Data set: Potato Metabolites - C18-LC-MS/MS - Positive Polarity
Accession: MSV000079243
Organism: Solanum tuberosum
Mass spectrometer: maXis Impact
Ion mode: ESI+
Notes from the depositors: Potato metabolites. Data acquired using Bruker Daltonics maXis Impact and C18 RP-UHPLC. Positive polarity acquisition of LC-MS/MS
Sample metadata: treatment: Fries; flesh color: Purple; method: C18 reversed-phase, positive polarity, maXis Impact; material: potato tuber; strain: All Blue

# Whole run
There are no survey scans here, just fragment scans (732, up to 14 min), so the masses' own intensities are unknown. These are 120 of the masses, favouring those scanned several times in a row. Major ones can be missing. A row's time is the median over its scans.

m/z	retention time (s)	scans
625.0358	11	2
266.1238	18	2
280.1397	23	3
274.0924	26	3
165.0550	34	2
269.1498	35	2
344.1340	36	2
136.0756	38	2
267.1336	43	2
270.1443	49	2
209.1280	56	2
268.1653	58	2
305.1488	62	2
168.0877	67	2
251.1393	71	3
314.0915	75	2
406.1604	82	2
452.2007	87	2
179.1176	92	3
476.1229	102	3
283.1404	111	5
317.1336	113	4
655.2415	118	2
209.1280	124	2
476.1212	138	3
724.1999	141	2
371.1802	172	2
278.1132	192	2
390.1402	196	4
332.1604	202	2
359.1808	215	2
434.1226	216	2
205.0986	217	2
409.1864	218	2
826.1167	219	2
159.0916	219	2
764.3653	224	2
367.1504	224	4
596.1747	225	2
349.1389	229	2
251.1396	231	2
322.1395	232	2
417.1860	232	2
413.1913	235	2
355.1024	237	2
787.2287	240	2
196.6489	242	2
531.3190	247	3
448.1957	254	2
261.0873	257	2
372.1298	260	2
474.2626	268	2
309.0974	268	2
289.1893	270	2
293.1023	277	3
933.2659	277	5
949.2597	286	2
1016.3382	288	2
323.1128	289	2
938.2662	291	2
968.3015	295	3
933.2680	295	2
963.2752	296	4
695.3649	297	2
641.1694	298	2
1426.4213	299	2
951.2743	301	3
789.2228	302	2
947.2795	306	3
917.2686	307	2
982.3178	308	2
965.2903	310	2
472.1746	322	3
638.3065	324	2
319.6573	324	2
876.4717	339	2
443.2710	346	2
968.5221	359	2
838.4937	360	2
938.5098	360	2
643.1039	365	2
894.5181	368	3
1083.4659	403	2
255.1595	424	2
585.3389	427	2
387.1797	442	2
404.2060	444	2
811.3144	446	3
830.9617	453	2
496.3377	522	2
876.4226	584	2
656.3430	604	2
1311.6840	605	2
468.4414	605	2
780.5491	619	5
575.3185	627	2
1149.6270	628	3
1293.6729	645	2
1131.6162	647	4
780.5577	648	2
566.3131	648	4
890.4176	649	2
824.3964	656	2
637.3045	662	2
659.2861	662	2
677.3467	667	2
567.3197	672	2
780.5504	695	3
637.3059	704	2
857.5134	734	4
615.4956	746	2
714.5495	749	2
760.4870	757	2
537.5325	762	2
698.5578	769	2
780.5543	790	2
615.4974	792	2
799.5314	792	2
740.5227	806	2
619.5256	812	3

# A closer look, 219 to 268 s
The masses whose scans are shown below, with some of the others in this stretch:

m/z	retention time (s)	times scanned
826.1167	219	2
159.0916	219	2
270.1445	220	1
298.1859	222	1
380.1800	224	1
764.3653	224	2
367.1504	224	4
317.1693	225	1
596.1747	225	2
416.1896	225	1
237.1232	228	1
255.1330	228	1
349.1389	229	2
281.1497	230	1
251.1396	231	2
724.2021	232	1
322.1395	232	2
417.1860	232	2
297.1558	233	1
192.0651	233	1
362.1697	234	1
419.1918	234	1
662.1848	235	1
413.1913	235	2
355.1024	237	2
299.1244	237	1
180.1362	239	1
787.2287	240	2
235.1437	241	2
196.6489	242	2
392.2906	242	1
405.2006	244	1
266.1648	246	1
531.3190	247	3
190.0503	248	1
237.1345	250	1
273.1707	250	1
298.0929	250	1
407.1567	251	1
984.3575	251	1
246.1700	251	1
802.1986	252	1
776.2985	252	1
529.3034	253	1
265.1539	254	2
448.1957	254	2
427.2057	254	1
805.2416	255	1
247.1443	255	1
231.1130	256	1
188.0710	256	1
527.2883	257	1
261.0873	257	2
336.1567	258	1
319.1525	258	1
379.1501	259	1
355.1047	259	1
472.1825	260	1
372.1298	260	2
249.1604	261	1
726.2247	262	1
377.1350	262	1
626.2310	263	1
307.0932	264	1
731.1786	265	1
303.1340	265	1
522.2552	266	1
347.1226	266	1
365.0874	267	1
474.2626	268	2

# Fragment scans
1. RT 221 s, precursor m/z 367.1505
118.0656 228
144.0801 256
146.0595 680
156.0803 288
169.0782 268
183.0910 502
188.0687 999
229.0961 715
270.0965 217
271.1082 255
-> Peaks explained: 229.0961 C13H13N2O2+, 188.0687 C11H10NO2+, 146.0595 C9H8NO+. C17H23N2O7+; most likely C17H22N2O7 as [M+H]+. No structure assigned.
Structure candidates for C17H22N2O7 [M+H]+, most likely first: 1-beta-D-Glucopyranosyl-L-tryptophan, NC(Cc1cn(C2OC(CO)C(O)C(O)C2O)c2ccccc12)C(=O)O: 0.18; O=CC(NC(Cc1c[nH]c2ccccc12)C(=O)O)C(O)C(O)C(O)CO (in silico): 0.04; something else: 0.78

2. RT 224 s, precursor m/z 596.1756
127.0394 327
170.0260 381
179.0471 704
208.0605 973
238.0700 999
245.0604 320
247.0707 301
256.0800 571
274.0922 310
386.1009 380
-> Ranked ion formulas (unconfirmed): C30H30NO12+ 0.17. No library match.

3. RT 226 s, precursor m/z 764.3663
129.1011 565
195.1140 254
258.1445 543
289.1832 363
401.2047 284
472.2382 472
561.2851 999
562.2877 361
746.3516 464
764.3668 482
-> Assigned product ions: 746.3516 C31H52N7O14+, 195.1140 C10H15N2O2+, 129.1011 C6H13N2O+. C31H54N7O15+; most likely C31H53N7O15 as [M+H]+. No structure assigned. Class: Polypeptides.
Structure candidates for C31H53N7O15 [M+H]+, most likely first: CC(=O)NC1C(O)OC(CO)C(O)C1OC(C)C(=O)NC(C)C(=O)NC(CCC(=O)NC(CCCCN)C(=O)NC(C)C(=O)NC(C)C(=O)O)C(=O)O: 0.51; something else: 0.49

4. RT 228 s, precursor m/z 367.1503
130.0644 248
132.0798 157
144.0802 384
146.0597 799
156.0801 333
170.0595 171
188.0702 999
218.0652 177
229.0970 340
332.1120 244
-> Marker ions: 130.0644 indolylmethyl (quinolinium). [M+H]+ of 1-beta-D-Glucopyranosyl-L-tryptophan (C17H22N2O7); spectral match. NC(Cc1cn(C2OC(CO)C(O)C(O)C2O)c2ccccc12)C(=O)O. Belongs to Nucleosides, nucleotides, and analogues / Nucleoside and nucleotide analogues.

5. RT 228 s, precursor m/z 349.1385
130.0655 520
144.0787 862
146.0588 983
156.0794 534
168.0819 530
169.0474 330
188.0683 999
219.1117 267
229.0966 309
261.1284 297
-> Comes out with scan 4, and together they fit one molecule, C17H22N2O7, as [M+H]+ there and [M+H-H2O]+ here. So this ion is probably C17H21N2O6+.
Structure candidates, most likely first: CC(=O)OC(C)C(NC(Cc1c[nH]c2ccccc12)C(=O)O)C(=O)O as [M+H]+: 0.24; O=C(O)CCCC(NC(Cc1c[nH]c2ccccc12)C(=O)O)C(=O)O as [M+H]+: 0.03; N-(1-Deoxy-1-fructosyl)tryptophan, O=C(O)C(Cc1c[nH]c2ccccc12)NCC1(O)OC(CO)C(O)C1O as [M+H-H2O]+: 0.03; something else: 0.70

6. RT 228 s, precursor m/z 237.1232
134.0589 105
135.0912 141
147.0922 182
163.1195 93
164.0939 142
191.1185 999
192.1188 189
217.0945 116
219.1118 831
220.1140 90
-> C12H17N2O3+; most likely C12H16N2O3 as [M+H]+. No structure assigned.

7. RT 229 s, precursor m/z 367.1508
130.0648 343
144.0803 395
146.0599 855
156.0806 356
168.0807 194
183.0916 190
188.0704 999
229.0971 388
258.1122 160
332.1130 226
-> Fragment formulas: 188.0704 C11H10NO2+, 146.0599 C9H8NO+. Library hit: 1-beta-D-Glucopyranosyl-L-tryptophan; C17H22N2O7; [M+H]+; NC(Cc1cn(C2OC(CO)C(O)C(O)C2O)c2ccccc12)C(=O)O. Class: Nucleosides, nucleotides, and analogues / Nucleoside and nucleotide analogues.

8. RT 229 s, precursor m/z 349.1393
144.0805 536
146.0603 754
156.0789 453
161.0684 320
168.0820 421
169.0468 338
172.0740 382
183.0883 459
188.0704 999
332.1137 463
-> Appears at about the same time as scan 4, and the two masses fit one molecule, C17H22N2O7, as [M+H]+ there and [M+H-H2O]+ here. That would make the ion C17H21N2O6+.

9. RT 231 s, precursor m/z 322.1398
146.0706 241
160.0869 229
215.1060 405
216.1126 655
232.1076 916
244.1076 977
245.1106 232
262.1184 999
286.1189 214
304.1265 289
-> Peaks explained: 304.1265 C15H18N3O4+, 262.1184 C13H16N3O3+, 244.1076 C13H14N3O2+, 232.1076 C12H14N3O2+, 216.1126 C12H14N3O+, 215.1060 C14H15O2+. C15H20N3O5+; most likely C15H19N3O5 as [M+H]+. No structure assigned.

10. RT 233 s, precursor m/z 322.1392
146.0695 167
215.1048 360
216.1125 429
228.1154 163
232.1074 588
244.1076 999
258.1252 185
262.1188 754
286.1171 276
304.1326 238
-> Assigned ions: 262.1188 C13H16N3O3+, 244.1076 C13H14N3O2+. C15H20N3O5+; most likely C15H19N3O5 as [M+H]+. No structure assigned.

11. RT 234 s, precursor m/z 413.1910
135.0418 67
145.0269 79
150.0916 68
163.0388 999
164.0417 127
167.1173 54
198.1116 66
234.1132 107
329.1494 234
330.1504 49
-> Fragment formulas: 329.1494 C18H21N2O4+, 234.1132 C13H16NO3+, 163.0388 C9H7O3+, 145.0269 C9H5O2+. C19H29N2O8+; most likely C19H28N2O8 as [M+H]+. No structure assigned. Class: Cinnamic acids and derivatives.
Structure candidates for C19H28N2O8 [M+H]+, most likely first: O=C(C=Cc1ccc(O)c(O)c1)NCCCCNCC(=O)C(O)C(O)C(O)CO (in silico): 0.18; something else: 0.82

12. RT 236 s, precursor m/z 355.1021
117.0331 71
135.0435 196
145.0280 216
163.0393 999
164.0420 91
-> Assigned product ions: 163.0393 C9H7O3+, 145.0280 C9H5O2+, 135.0435 C8H7O2+, 117.0331 C8H5O+. C16H18O9, seen as [M+H]+. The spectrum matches Chlorogenic Acid, c1cc(C=CC(=O)OC2CC(O)(C(=O)O)CC(O)C2O)cc(O)c1O (MSI level 2). The isomer Cryptochlorogenic acid (O=C(C=Cc1ccc(O)c(O)c1)OC1C(O)CC(O)(C(=O)O)CC1O) fits about as well. (Organic oxygen compounds / Organooxygen compounds)

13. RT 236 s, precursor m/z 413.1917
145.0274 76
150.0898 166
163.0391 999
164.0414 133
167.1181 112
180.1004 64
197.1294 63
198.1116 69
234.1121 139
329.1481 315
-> Fragments: 329.1481 C18H21N2O4+, 234.1121 C13H16NO3+, 167.1181 C9H15N2O+, 163.0391 C9H7O3+, 150.0898 C9H12NO+, 145.0274 C9H5O2+. C19H29N2O8+; most likely C19H28N2O8 as [M+H]+. No structure assigned. Class: Cinnamic acids and derivatives.
Structure candidates for C19H28N2O8 [M+H]+, most likely first: O=C(C=Cc1ccc(O)c(O)c1)NCCCCNCC(=O)C(O)C(O)C(O)CO (in silico): 0.18; something else: 0.82

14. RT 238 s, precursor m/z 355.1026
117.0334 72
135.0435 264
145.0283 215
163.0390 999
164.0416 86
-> Diagnostic: 163.0390 caffeoyl acylium. Level 2: Chlorogenic Acid | C16H18O9 | [M+H]+ | O(C(=O)C=Cc1ccc(O)c(O)c1)C1CC(O)(C(=O)O)CC(O)C1O Alternative with the same formula: Cryptochlorogenic acid (O=C(C=Cc1ccc(O)c(O)c1)OC1C(O)CC(O)(C(=O)O)CC1O). (Organic oxygen compounds / Organooxygen compounds)

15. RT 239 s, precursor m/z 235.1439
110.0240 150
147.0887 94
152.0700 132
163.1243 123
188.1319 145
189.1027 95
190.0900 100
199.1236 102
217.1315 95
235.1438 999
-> Mass differences fit H2O to 217.1315, 2 H2O to 199.1236, C2H6O to 189.1027. Fragments: 152.0700 C8H10NO2+, 110.0240 C5H4NO2+. Tentative composition C13H19N2O2+.
Structure candidates for C13H18N2O2 [M+H]+, most likely first: 5-(5,6,7,8-tetrahydro-1,8-naphthyridin-2-yl)pentanoic acid, O=C(O)CCCCc1ccc2c(n1)NCCC2: 0.14; something else: 0.86

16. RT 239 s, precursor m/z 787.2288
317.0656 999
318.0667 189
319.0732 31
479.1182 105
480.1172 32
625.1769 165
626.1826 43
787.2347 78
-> Assigned product ions: 479.1182 C22H23O12+, 317.0656 C16H13O7+. Composition C34H43O21+; not identified further. Class: Flavonoids.
Structure candidates, most likely first: COc1cc(-c2oc3cc(OC4OC(COC5OC(C)C(O)C(O)C5O)C(O)C(O)C4O)cc(O)c3c(=O)c2OC2OC(CO)C(O)C(O)C2O)ccc1O as [M+H]+: 0.12; COc1cc(-c2oc3cc(OC4OC(CO)C(O)C(O)C4O)cc(O)c3c(=O)c2OC2OC(COC3OC(C)C(O)C(O)C3O)C(O)C(O)C2O)ccc1O as [M+H]+: 0.08; COc1ccc(-c2oc3cc(OC4OC(CO)C(O)C(O)C4O)cc(O)c3c(=O)c2OC2OC(COC3OC(C)C(O)C(O)C3O)C(O)C(O)C2O)cc1O as [M+H]+: 0.07; COc1cc(-c2[o+]c3cc(O)cc(OC4OC(CO)C(O)C(O)C4O)c3cc2OC2OC(COC3OC(C)C(O)C(O)C3O)C(O)C(O)C2O)cc(O)c1O as [M]+: 0.07; something else: 0.66

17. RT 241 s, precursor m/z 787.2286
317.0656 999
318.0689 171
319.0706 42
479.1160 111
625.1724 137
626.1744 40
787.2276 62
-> Fragments: 625.1724 C28H33O16+, 317.0656 C16H13O7+. Composition C34H43O21+; not identified further. Class: Flavonoids.
Structure candidates, most likely first: COc1cc(-c2oc3cc(OC4OC(COC5OC(C)C(O)C(O)C5O)C(O)C(O)C4O)cc(O)c3c(=O)c2OC2OC(CO)C(O)C(O)C2O)ccc1O as [M+H]+: 0.12; COc1cc(-c2oc3cc(OC4OC(CO)C(O)C(O)C4O)cc(O)c3c(=O)c2OC2OC(COC3OC(C)C(O)C(O)C3O)C(O)C(O)C2O)ccc1O as [M+H]+: 0.08; COc1ccc(-c2oc3cc(OC4OC(CO)C(O)C(O)C4O)cc(O)c3c(=O)c2OC2OC(COC3OC(C)C(O)C(O)C3O)C(O)C(O)C2O)cc1O as [M+H]+: 0.07; COc1cc(-c2[o+]c3cc(O)cc(OC4OC(CO)C(O)C(O)C4O)c3cc2OC2OC(COC3OC(C)C(O)C(O)C3O)C(O)C(O)C2O)cc(O)c1O as [M]+: 0.07; something else: 0.66

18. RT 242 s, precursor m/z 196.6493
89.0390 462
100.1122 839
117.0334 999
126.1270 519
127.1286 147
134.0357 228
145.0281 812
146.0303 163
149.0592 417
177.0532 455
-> No confident formula. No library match.

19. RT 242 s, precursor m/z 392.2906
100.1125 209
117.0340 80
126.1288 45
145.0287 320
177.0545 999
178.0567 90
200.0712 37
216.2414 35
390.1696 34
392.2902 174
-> Assigned ions: 177.0545 C10H9O3+, 145.0287 C9H5O2+, 117.0340 C8H5O+, 100.1125 C6H14N+. C22H38N3O3+; most likely C22H37N3O3 as [M+H]+. No structure assigned.
Structure candidates for C22H37N3O3 [M+H]+, most likely first: COc1cc(C=CC(=O)N(CCCCN(C)C)CCCCN(C)C)ccc1O (in silico): 0.21; something else: 0.79

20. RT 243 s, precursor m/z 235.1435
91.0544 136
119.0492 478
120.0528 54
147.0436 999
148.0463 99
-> Fragment formulas: 147.0436 C9H7O2+, 119.0492 C8H7O+, 91.0544 C7H7+. C13H18N2O2, [M+H]+: Coumaroyl putrescin or an isomer (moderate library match). NCCCCNC(=O)C=Cc1ccc(O)cc1. Belongs to Phenylpropanoids and polyketides > Cinnamic acids and derivatives.

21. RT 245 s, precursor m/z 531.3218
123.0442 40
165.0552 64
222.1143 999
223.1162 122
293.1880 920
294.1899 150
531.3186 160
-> Likely Kukoamine A, O=C(CCc1ccc(O)c(O)c1)NCCCNCCCCNCCCNC(=O)CCc1ccc(O)c(O)c1 (C28H42N4O6, [M+H]+). Class: Phenols.
Structure candidates for C28H42N4O6 [M+H]+, most likely first: Kukoamine A, O=C(CCc1ccc(O)c(O)c1)NCCCNCCCCNCCCNC(=O)CCc1ccc(O)c(O)c1: 0.80; Kukoamine B, NCCCN(CCCCNCCCNC(=O)CCc1ccc(O)c(O)c1)C(=O)CCc1ccc(O)c(O)c1: 0.14; something else: 0.06

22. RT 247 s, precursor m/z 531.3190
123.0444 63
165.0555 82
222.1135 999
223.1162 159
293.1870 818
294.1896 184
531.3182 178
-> Assigned ions: 222.1135 C12H16NO3+, 165.0555 C9H9O3+, 123.0444 C7H7O2+. Likely Kukoamine A, O=C(CCc1ccc(O)c(O)c1)NCCCNCCCCNCCCNC(=O)CCc1ccc(O)c(O)c1 (C28H42N4O6, [M+H]+). Class: Phenols.
Structure candidates for C28H42N4O6 [M+H]+, most likely first: Kukoamine A, O=C(CCc1ccc(O)c(O)c1)NCCCNCCCCNCCCNC(=O)CCc1ccc(O)c(O)c1: 0.80; Kukoamine B, NCCCN(CCCCNCCCNC(=O)CCc1ccc(O)c(O)c1)C(=O)CCc1ccc(O)c(O)c1: 0.14; something else: 0.06

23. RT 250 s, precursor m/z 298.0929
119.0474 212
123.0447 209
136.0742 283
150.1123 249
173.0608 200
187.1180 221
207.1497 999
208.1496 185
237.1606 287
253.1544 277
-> Low-mass fragments fit 150.1123 C6H16NO3+. No confident formula. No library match.

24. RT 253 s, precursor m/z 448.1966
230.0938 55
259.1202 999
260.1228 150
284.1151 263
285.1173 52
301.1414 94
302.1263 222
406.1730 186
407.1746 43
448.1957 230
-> Fragments: 406.1730 C18H24N5O6+, 302.1263 C14H16N5O3+. Tentatively NC1=NC2NCC(CNc3ccc(C(=O)NC(CCC(=O)O)C(=O)O)cc3)NC2C(=O)N1 (C19H25N7O6, [M+H]+). Class: Carboxylic acids and derivatives.
Structure candidates for C19H25N7O6 [M+H]+, most likely first: NC1=NC2NCC(CNc3ccc(C(=O)NC(CCC(=O)O)C(=O)O)cc3)NC2C(=O)N1: 0.59; something else: 0.41

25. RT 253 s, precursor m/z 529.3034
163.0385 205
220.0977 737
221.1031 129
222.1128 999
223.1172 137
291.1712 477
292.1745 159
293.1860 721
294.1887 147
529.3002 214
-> Assigned product ions: 293.1860 C16H25N2O3+, 222.1128 C12H16NO3+, 220.0977 C12H14NO3+, 163.0385 C9H7O3+. C28H41N4O6+; most likely C28H40N4O6 as [M+H]+. No structure assigned. Class: Phenols.

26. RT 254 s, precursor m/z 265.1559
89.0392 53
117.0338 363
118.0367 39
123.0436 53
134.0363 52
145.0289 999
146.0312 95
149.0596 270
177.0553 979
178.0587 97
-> Fragments: 177.0553 C10H9O3+, 149.0596 C9H9O2+, 145.0289 C9H5O2+, 117.0338 C8H5O+. Level 2: Feruloylputrescine | C14H20N2O3 | [M+H]+ | C(=CC(=O)NCCCCN)c1ccc(O)c(OC)c1. Belongs to Phenylpropanoids and polyketides > Cinnamic acids and derivatives.

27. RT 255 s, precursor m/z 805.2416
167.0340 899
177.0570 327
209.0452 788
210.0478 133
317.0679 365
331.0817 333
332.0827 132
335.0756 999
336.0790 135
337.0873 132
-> Assigned ions: 337.0873 C23H13O3+, 335.0756 C16H15O8+, 331.0817 C17H15O7+, 209.0452 C10H9O5+, 167.0340 C8H7O4+. C34H45O22+; most likely C34H44O22 as [M+H]+. No structure assigned.

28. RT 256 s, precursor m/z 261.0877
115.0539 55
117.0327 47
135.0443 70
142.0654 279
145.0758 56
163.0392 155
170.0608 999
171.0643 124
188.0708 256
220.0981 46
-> Assigned ions: 188.0708 C11H10NO2+, 170.0608 C11H8NO+, 142.0654 C10H8N+. Tentatively O=C(O)C1Cc2c([nH]c3ccccc23)C(C(=O)O)N1 (C13H12N2O4, [M+H]+).
Structure candidates for C13H12N2O4 [M+H]+, most likely first: O=C(O)C1Cc2c([nH]c3ccccc23)C(C(=O)O)N1: 0.58; something else: 0.42

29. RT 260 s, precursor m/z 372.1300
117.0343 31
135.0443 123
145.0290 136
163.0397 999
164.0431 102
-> Assigned product ions: 163.0397 C9H7O3+, 145.0290 C9H5O2+, 135.0443 C8H7O2+. C16H22NO9+; most likely C16H18O9 as [M+NH4]+. No structure assigned. Class: Cinnamic acids and derivatives.

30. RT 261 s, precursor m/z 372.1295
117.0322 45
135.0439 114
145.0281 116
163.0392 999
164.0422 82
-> Peaks explained: 163.0392 C9H7O3+, 145.0281 C9H5O2+, 135.0439 C8H7O2+, 117.0322 C8H5O+. C16H22NO9+; most likely C16H18O9 as [M+NH4]+. No structure assigned. Class: Cinnamic acids and derivatives.

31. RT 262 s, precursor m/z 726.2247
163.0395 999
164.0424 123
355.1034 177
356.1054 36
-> Comes out with scan 29, and the two masses fit one molecule, C16H18O9, as [M+NH4]+ there and [2M+NH4]+ here. So this ion is probably C32H40NO18+.

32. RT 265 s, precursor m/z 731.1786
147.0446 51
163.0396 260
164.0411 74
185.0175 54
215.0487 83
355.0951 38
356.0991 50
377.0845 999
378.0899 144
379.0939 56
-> Comes out with scan 29, and together they fit one molecule, C16H18O9, as [M+NH4]+ there and [2M+Na]+ here. That would make the ion C32H36NaO18+.

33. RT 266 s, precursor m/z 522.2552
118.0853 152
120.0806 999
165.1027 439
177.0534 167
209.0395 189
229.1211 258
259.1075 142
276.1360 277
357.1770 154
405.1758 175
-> Assigned product ions: 405.1758 C19H25N4O6+, 229.1211 C15H17O2+, 177.0534 C10H9O3+, 165.1027 C9H13N2O+, 120.0806 C8H10N+, 118.0853 C5H12NO2+. C24H36N5O8+; most likely C24H35N5O8 as [M+H]+. No structure assigned.
Structure candidates for C24H35N5O8 [M+H]+, most likely first: CC(C)C(NC(=O)C(CCC(=O)O)NC(=O)C(CCC(N)=O)NC(=O)C(N)Cc1ccccc1)C(=O)O (in silico): 0.21; something else: 0.79

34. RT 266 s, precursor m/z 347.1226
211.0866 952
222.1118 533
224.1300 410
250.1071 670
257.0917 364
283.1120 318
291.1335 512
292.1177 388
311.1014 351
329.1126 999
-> Mass differences fit H2O to 329.1126, 2 H2O to 311.1014. Assigned ions: 329.1126 C17H17N2O5+, 211.0866 C13H11N2O+. Tentative composition C17H19N2O6+.
Structure candidates for C17H18N2O6 [M+H]+, most likely first: Nifedipine, COC(=O)C1=C(C)NC(C)=C(C(=O)OC)C1c1ccccc1[N+](=O)[O-]: 0.12; something else: 0.88

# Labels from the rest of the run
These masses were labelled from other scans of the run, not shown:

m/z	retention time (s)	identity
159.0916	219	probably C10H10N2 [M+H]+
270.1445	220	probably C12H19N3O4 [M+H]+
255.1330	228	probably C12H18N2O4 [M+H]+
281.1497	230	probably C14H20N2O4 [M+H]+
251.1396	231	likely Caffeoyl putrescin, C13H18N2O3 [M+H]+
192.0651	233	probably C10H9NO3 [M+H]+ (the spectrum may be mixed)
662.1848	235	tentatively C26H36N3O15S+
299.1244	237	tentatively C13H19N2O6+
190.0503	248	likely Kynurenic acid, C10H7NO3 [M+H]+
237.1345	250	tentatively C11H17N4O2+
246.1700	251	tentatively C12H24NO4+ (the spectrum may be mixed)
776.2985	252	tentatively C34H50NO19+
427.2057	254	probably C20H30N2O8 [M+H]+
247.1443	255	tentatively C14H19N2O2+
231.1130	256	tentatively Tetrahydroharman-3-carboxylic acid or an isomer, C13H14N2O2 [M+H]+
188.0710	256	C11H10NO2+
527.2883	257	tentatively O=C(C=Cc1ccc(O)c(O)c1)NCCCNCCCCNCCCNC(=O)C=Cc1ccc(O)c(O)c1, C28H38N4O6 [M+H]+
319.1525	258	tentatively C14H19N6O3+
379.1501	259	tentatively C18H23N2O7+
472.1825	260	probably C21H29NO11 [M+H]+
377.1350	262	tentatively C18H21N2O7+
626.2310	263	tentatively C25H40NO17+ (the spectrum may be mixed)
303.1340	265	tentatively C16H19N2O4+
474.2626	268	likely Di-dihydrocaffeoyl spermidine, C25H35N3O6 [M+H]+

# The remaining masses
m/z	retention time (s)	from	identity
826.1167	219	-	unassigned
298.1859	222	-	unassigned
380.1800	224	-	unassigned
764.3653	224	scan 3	probably C31H53N7O15 [M+H]+
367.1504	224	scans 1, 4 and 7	putatively 1-beta-D-Glucopyranosyl-L-tryptophan, C17H22N2O7 [M+H]+
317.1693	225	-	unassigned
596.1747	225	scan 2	unassigned
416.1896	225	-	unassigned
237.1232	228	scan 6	probably C12H16N2O3 [M+H]+
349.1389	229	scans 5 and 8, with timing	probably [M+H-H2O]+ of the molecule that gives 367.1504 (putatively 1-beta-D-Glucopyranosyl-L-tryptophan)
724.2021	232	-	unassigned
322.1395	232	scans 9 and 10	probably C15H19N3O5 [M+H]+
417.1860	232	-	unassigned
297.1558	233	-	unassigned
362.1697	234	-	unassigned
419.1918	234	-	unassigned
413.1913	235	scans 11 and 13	probably C19H28N2O8 [M+H]+
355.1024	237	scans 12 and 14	putatively Chlorogenic Acid or an isomer, C16H18O9 [M+H]+
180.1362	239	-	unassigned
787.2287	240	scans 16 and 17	C34H43O21+
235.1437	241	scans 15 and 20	tentatively Coumaroyl putrescin or an isomer, C13H18N2O2 [M+H]+
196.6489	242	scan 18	unassigned
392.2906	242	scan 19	probably C22H37N3O3 [M+H]+
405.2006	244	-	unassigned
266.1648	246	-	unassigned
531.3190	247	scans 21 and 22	likely Kukoamine A, C28H42N4O6 [M+H]+
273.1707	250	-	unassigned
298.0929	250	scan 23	unassigned
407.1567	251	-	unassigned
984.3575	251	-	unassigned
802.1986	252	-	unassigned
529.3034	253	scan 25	probably C28H40N4O6 [M+H]+
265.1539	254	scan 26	putatively Feruloylputrescine, C14H20N2O3 [M+H]+
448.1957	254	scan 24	tentatively NC1=NC2NCC(CNc3ccc(C(=O)NC(CCC(=O)O)C(=O)O)cc3)NC2C(=O)N1, C19H25N7O6 [M+H]+
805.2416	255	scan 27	probably C34H44O22 [M+H]+
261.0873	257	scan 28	tentatively O=C(O)C1Cc2c([nH]c3ccccc23)C(C(=O)O)N1, C13H12N2O4 [M+H]+
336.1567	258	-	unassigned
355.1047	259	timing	probably [M+H]+ of the molecule that gives 372.1298 (C16H18O9)
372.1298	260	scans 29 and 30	probably C16H18O9 [M+NH4]+
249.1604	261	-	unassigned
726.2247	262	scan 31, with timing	probably [2M+NH4]+ of the molecule that gives 372.1298 (C16H18O9)
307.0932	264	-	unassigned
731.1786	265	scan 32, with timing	probably [2M+Na]+ of the molecule that gives 372.1298 (C16H18O9)
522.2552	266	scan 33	probably C24H35N5O8 [M+H]+
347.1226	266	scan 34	tentatively C17H19N2O6+
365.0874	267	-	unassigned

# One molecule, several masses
- At 224 s, 2 masses probably come from one molecule, putatively 1-beta-D-Glucopyranosyl-L-tryptophan (C17H22N2O7): 367.1504 [M+H]+ and 349.1389 [M+H-H2O]+.
- At 260 s, 4 masses probably come from one molecule, C16H18O9: 372.1298 [M+NH4]+, 355.1047 [M+H]+, 731.1786 [2M+Na]+ and 726.2247 [2M+NH4]+.